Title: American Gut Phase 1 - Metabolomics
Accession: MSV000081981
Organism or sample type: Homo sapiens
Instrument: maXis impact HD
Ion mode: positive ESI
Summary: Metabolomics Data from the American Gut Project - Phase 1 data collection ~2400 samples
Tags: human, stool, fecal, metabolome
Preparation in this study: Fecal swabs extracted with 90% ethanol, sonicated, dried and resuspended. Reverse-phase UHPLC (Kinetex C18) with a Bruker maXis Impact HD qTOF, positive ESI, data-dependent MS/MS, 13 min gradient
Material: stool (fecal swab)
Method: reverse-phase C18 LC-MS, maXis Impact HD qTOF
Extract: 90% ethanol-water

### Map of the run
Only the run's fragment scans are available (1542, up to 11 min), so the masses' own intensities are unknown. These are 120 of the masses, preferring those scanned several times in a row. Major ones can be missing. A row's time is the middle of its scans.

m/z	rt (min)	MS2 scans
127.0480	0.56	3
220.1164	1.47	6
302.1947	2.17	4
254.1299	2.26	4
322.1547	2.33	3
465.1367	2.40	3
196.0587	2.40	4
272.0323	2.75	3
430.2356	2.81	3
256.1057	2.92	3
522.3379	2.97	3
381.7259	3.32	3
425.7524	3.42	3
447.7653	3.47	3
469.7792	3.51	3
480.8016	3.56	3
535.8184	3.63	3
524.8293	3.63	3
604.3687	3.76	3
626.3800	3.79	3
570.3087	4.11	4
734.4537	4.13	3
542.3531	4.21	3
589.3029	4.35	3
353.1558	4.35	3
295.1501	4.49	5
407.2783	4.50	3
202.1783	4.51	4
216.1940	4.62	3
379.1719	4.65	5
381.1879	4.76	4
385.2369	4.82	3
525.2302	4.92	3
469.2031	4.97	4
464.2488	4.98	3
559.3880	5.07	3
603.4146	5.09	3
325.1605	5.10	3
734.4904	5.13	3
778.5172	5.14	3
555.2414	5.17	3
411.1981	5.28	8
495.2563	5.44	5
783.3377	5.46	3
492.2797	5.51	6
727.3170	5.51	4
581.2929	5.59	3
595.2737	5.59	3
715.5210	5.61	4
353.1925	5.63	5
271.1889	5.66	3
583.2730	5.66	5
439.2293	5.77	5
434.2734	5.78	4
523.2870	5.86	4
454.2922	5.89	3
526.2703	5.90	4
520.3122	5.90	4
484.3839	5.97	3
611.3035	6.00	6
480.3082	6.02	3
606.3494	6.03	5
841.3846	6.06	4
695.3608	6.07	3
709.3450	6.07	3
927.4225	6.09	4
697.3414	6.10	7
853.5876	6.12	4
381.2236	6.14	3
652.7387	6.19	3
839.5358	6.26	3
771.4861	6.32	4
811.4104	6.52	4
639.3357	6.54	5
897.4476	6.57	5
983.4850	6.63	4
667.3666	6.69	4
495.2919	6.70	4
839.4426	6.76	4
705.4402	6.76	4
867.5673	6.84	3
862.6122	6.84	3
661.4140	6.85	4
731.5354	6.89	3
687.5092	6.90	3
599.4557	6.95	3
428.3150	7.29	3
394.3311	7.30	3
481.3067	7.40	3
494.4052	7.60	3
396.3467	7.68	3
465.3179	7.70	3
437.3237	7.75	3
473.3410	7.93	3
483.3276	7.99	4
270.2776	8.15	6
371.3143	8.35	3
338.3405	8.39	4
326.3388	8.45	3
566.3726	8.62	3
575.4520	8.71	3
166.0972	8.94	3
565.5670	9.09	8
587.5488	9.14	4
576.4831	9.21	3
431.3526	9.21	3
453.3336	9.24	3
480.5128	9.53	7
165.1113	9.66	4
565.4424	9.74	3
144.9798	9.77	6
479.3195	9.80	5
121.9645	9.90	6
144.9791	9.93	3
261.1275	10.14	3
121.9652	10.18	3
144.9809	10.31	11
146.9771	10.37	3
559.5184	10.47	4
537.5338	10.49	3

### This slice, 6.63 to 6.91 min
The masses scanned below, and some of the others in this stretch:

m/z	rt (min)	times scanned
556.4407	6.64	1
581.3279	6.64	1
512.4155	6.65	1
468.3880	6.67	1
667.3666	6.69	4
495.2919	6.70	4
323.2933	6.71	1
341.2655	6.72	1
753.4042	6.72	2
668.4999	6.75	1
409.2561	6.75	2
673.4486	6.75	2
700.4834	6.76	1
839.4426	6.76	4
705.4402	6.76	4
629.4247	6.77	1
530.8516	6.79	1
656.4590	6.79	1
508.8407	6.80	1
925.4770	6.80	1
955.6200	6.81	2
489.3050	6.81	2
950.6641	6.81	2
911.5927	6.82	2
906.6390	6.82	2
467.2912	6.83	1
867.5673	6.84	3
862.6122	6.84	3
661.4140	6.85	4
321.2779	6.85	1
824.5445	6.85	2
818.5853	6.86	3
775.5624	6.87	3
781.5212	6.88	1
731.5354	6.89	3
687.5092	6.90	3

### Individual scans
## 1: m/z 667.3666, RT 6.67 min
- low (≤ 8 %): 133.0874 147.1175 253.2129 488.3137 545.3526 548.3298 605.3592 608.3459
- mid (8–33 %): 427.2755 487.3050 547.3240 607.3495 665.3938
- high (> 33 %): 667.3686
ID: Losses from the precursor: C6H12O6 to 487.3050. Low-mass fragments fit 147.1175 C11H15+.

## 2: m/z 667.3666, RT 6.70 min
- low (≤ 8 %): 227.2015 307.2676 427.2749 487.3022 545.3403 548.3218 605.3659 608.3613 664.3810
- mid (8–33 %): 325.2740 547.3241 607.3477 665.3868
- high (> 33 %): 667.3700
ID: Losses from the precursor: C6H12O6 to 487.3022.

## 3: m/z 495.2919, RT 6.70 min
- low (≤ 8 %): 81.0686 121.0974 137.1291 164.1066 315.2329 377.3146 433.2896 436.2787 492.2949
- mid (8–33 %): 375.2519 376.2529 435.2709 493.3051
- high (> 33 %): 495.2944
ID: Losses from the precursor: C2H4O2 to 435.2709. Tentative composition C25H44NaO8+. A better scan would help confirm this.

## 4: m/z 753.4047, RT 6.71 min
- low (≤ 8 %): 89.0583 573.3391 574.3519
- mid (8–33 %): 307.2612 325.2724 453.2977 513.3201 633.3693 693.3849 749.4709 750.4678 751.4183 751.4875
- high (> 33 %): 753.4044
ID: Losses from the precursor: C2H4O2 to 693.3849, C6H12O6 to 573.3391.

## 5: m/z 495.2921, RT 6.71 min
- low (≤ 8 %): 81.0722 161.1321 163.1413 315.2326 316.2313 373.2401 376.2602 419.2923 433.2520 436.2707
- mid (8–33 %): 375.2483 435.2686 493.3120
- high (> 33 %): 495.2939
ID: Losses from the precursor: C2H4O2 to 435.2686. Assigned ions: 435.2686 C23H40NaO6+, 375.2483 C21H36NaO4+, 161.1321 C12H17+. Tentative composition C25H44NaO8+. Estimated probability 0.59.

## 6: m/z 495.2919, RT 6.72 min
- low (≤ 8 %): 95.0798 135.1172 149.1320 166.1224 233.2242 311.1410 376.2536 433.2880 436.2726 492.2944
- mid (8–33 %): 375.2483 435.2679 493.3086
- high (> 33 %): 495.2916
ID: Tentative composition C25H44NaO8+. A better scan would help confirm this.

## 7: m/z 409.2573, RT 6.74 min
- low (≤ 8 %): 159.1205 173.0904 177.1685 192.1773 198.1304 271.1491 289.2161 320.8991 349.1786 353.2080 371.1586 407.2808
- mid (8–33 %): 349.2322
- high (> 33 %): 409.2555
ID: Tentative composition C21H38NaO6+. A better scan would help confirm this.

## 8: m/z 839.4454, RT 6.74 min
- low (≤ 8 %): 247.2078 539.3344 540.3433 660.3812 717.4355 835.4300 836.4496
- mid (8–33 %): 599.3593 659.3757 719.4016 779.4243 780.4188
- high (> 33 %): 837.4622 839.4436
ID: Losses from the precursor: C2H4O2 to 779.4243. Tentative composition C41H68NaO16+. A better scan would help confirm this.

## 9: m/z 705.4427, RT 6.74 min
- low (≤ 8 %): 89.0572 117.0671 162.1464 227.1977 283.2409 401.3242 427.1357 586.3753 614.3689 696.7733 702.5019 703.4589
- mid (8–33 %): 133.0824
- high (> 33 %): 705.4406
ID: Tentative composition C34H66NaO13+. A better scan would help confirm this.

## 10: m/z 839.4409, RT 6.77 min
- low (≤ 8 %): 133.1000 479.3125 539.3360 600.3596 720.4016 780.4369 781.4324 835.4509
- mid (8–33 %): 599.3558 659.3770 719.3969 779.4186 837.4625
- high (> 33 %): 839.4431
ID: Losses from the precursor: C2H4O2 to 779.4186, C6H12O6 to 659.3770. Tentative composition C41H68NaO16+. A better scan would help confirm this. Estimated probability 0.80.

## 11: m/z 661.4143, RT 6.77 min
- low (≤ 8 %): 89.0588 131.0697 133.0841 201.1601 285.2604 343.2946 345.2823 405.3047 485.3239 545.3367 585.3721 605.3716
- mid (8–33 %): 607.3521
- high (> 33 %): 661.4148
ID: Tentative composition C34H61O12+. A better scan would help confirm this.

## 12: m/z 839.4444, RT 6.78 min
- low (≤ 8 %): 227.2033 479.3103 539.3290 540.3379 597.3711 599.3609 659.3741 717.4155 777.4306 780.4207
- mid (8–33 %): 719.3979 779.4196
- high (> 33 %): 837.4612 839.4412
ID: Losses from the precursor: C2H4O2 to 779.4196. Tentative composition C41H68NaO16+. A better scan would help confirm this. Estimated probability 0.79.

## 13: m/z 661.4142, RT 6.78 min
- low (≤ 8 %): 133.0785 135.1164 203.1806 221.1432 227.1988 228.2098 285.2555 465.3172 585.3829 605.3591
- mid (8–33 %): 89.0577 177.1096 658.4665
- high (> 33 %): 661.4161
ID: Tentative composition C34H61O12+. A better scan would help confirm this.

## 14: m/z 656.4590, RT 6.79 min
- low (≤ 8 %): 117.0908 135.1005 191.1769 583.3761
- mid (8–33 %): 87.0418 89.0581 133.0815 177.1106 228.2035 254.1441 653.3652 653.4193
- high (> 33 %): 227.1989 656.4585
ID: Likely CCCCCCCCCCCC(=O)OCCOCCOCCOCCOCCOCCOCCOCCOCCOC(C)=O or a close isomer (C32H62O12, [M+NH4]+). Estimated probability 0.75. Likely class: Fatty Acyls. A better scan would help confirm this.

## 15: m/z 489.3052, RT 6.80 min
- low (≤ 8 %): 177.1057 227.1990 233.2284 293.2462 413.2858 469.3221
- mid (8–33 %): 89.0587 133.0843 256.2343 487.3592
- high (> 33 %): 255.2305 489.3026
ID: Tentative composition C25H45O9+. This spectrum alone may not be enough to confirm it. Estimated probability 0.70.

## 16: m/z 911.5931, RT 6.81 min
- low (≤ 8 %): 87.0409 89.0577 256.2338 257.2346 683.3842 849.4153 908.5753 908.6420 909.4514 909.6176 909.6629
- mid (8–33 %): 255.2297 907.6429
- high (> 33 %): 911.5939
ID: The ion is C44H88NaO17+. Another ion of the same compound would help confirm this.

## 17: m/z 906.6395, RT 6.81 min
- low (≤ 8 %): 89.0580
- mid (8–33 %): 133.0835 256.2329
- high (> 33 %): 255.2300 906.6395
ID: Tentative composition C44H92NO17+. Another ion of the same compound would help confirm this. Estimated probability 0.70.

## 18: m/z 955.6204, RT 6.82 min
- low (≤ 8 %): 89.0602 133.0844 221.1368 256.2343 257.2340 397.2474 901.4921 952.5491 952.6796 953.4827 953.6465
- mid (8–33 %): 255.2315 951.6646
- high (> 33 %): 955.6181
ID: The ion is C46H92NaO18+. Another ion of the same compound would help confirm this.

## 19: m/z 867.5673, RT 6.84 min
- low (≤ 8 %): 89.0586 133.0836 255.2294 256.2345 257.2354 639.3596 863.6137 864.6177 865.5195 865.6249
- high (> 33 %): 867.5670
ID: Tentative composition C42H84NaO16+. Another ion of the same compound would help confirm this.

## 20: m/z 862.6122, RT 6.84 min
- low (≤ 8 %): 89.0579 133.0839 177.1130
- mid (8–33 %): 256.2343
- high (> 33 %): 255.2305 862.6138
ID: Likely CCCCCCCCCCCCCC(=O)OCCOCCOCCOCCOCCOCCOCCOCCOCCOCCOCCOCCOCCOCCO or a close isomer (C42H84O16, [M+NH4]+). Estimated probability 0.78. Likely class: Fatty Acyls.

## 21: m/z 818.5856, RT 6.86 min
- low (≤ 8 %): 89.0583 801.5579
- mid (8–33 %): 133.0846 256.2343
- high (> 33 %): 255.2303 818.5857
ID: Fragment formulas: 801.5579 C40H81O15+, 255.2303 C16H31O2+. Likely CCCCCCCCCCCCCC(=O)OCCOCCOCCOCCOCCOCCOCCOCCOCCOCCOCCOCCOCCO or a close isomer (C40H80O15, [M+NH4]+). Estimated probability 0.78. Likely class: Fatty Acyls.

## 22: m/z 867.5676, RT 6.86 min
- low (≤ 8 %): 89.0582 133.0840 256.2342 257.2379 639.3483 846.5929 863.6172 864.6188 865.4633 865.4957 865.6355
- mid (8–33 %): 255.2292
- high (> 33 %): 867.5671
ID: Comes out with scan 20, and the two masses fit one molecule, C42H84O16, as [M+NH4]+ there and [M+Na]+ here. So this ion is probably C42H84NaO16+.

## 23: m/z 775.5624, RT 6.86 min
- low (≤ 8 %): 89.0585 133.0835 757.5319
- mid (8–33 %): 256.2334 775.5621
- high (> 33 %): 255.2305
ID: Tentative composition C39H81O14+. The selected precursor is its M+2 isotope peak. Estimated probability 0.64.

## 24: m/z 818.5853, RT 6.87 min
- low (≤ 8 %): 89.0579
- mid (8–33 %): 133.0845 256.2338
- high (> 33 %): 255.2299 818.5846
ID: [M+NH4]+ of C40H80O15; a weak lead is CCCCCCCCCCCCCC(=O)OCCOCCOCCOCCOCCOCCOCCOCCOCCOCCOCCOCCOCCO or something close to it. A better scan would help confirm this. Estimated probability 0.64.

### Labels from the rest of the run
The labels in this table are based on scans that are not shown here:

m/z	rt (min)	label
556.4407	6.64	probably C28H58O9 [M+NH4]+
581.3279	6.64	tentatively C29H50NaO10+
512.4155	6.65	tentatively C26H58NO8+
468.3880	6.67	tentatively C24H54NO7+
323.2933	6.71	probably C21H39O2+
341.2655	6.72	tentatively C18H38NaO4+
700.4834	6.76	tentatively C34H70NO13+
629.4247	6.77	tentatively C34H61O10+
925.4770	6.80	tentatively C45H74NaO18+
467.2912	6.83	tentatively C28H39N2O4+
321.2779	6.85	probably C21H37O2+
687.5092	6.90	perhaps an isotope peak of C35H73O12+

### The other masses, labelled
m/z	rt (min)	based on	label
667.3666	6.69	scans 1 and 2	not assigned
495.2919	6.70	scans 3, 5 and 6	tentatively C25H44NaO8+
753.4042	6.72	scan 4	not assigned
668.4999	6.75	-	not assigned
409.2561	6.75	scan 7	tentatively C21H38NaO6+
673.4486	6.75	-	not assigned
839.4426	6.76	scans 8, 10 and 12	tentatively C41H68NaO16+
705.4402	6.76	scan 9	tentatively C34H66NaO13+
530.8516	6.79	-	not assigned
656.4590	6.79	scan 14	likely CCCCCCCCCCCC(=O)OCCOCCOCCOCCOCCOCCOCCOCCOCCOC(C)=O or an isomer, C32H62O12 [M+NH4]+, usually a lab contaminant
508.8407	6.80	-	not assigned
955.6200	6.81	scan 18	probably C46H92NaO18+
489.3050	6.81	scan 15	tentatively C25H45O9+
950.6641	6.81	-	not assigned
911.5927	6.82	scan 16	probably C44H88NaO17+
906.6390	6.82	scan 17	tentatively C44H92NO17+
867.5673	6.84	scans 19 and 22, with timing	probably [M+Na]+ of the molecule that gives 862.6122 (C42H84O16), usually a lab contaminant
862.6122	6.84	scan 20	likely CCCCCCCCCCCCCC(=O)OCCOCCOCCOCCOCCOCCOCCOCCOCCOCCOCCOCCOCCOCCO or an isomer, C42H84O16 [M+NH4]+, usually a lab contaminant
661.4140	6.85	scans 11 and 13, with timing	tentatively C34H61O12+, though it may just be [M+Na]+ of the molecule that gives 656.4590 (C32H62O12), usually a lab contaminant
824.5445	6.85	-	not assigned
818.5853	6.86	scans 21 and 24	likely CCCCCCCCCCCCCC(=O)OCCOCCOCCOCCOCCOCCOCCOCCOCCOCCOCCOCCOCCO or an isomer, C40H80O15 [M+NH4]+, usually a lab contaminant
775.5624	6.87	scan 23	perhaps an isotope peak of C39H81O14+
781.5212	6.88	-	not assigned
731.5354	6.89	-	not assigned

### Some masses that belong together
- At 6.84 min, 2 masses probably come from one molecule, likely CCCCCCCCCCCCCC(=O)OCCOCCOCCOCCOCCOCCOCCOCCOCCOCCOCCOCCOCCOCCO or an isomer (C42H84O16), usually a lab contaminant: 862.6122 [M+NH4]+ and 867.5673 [M+Na]+.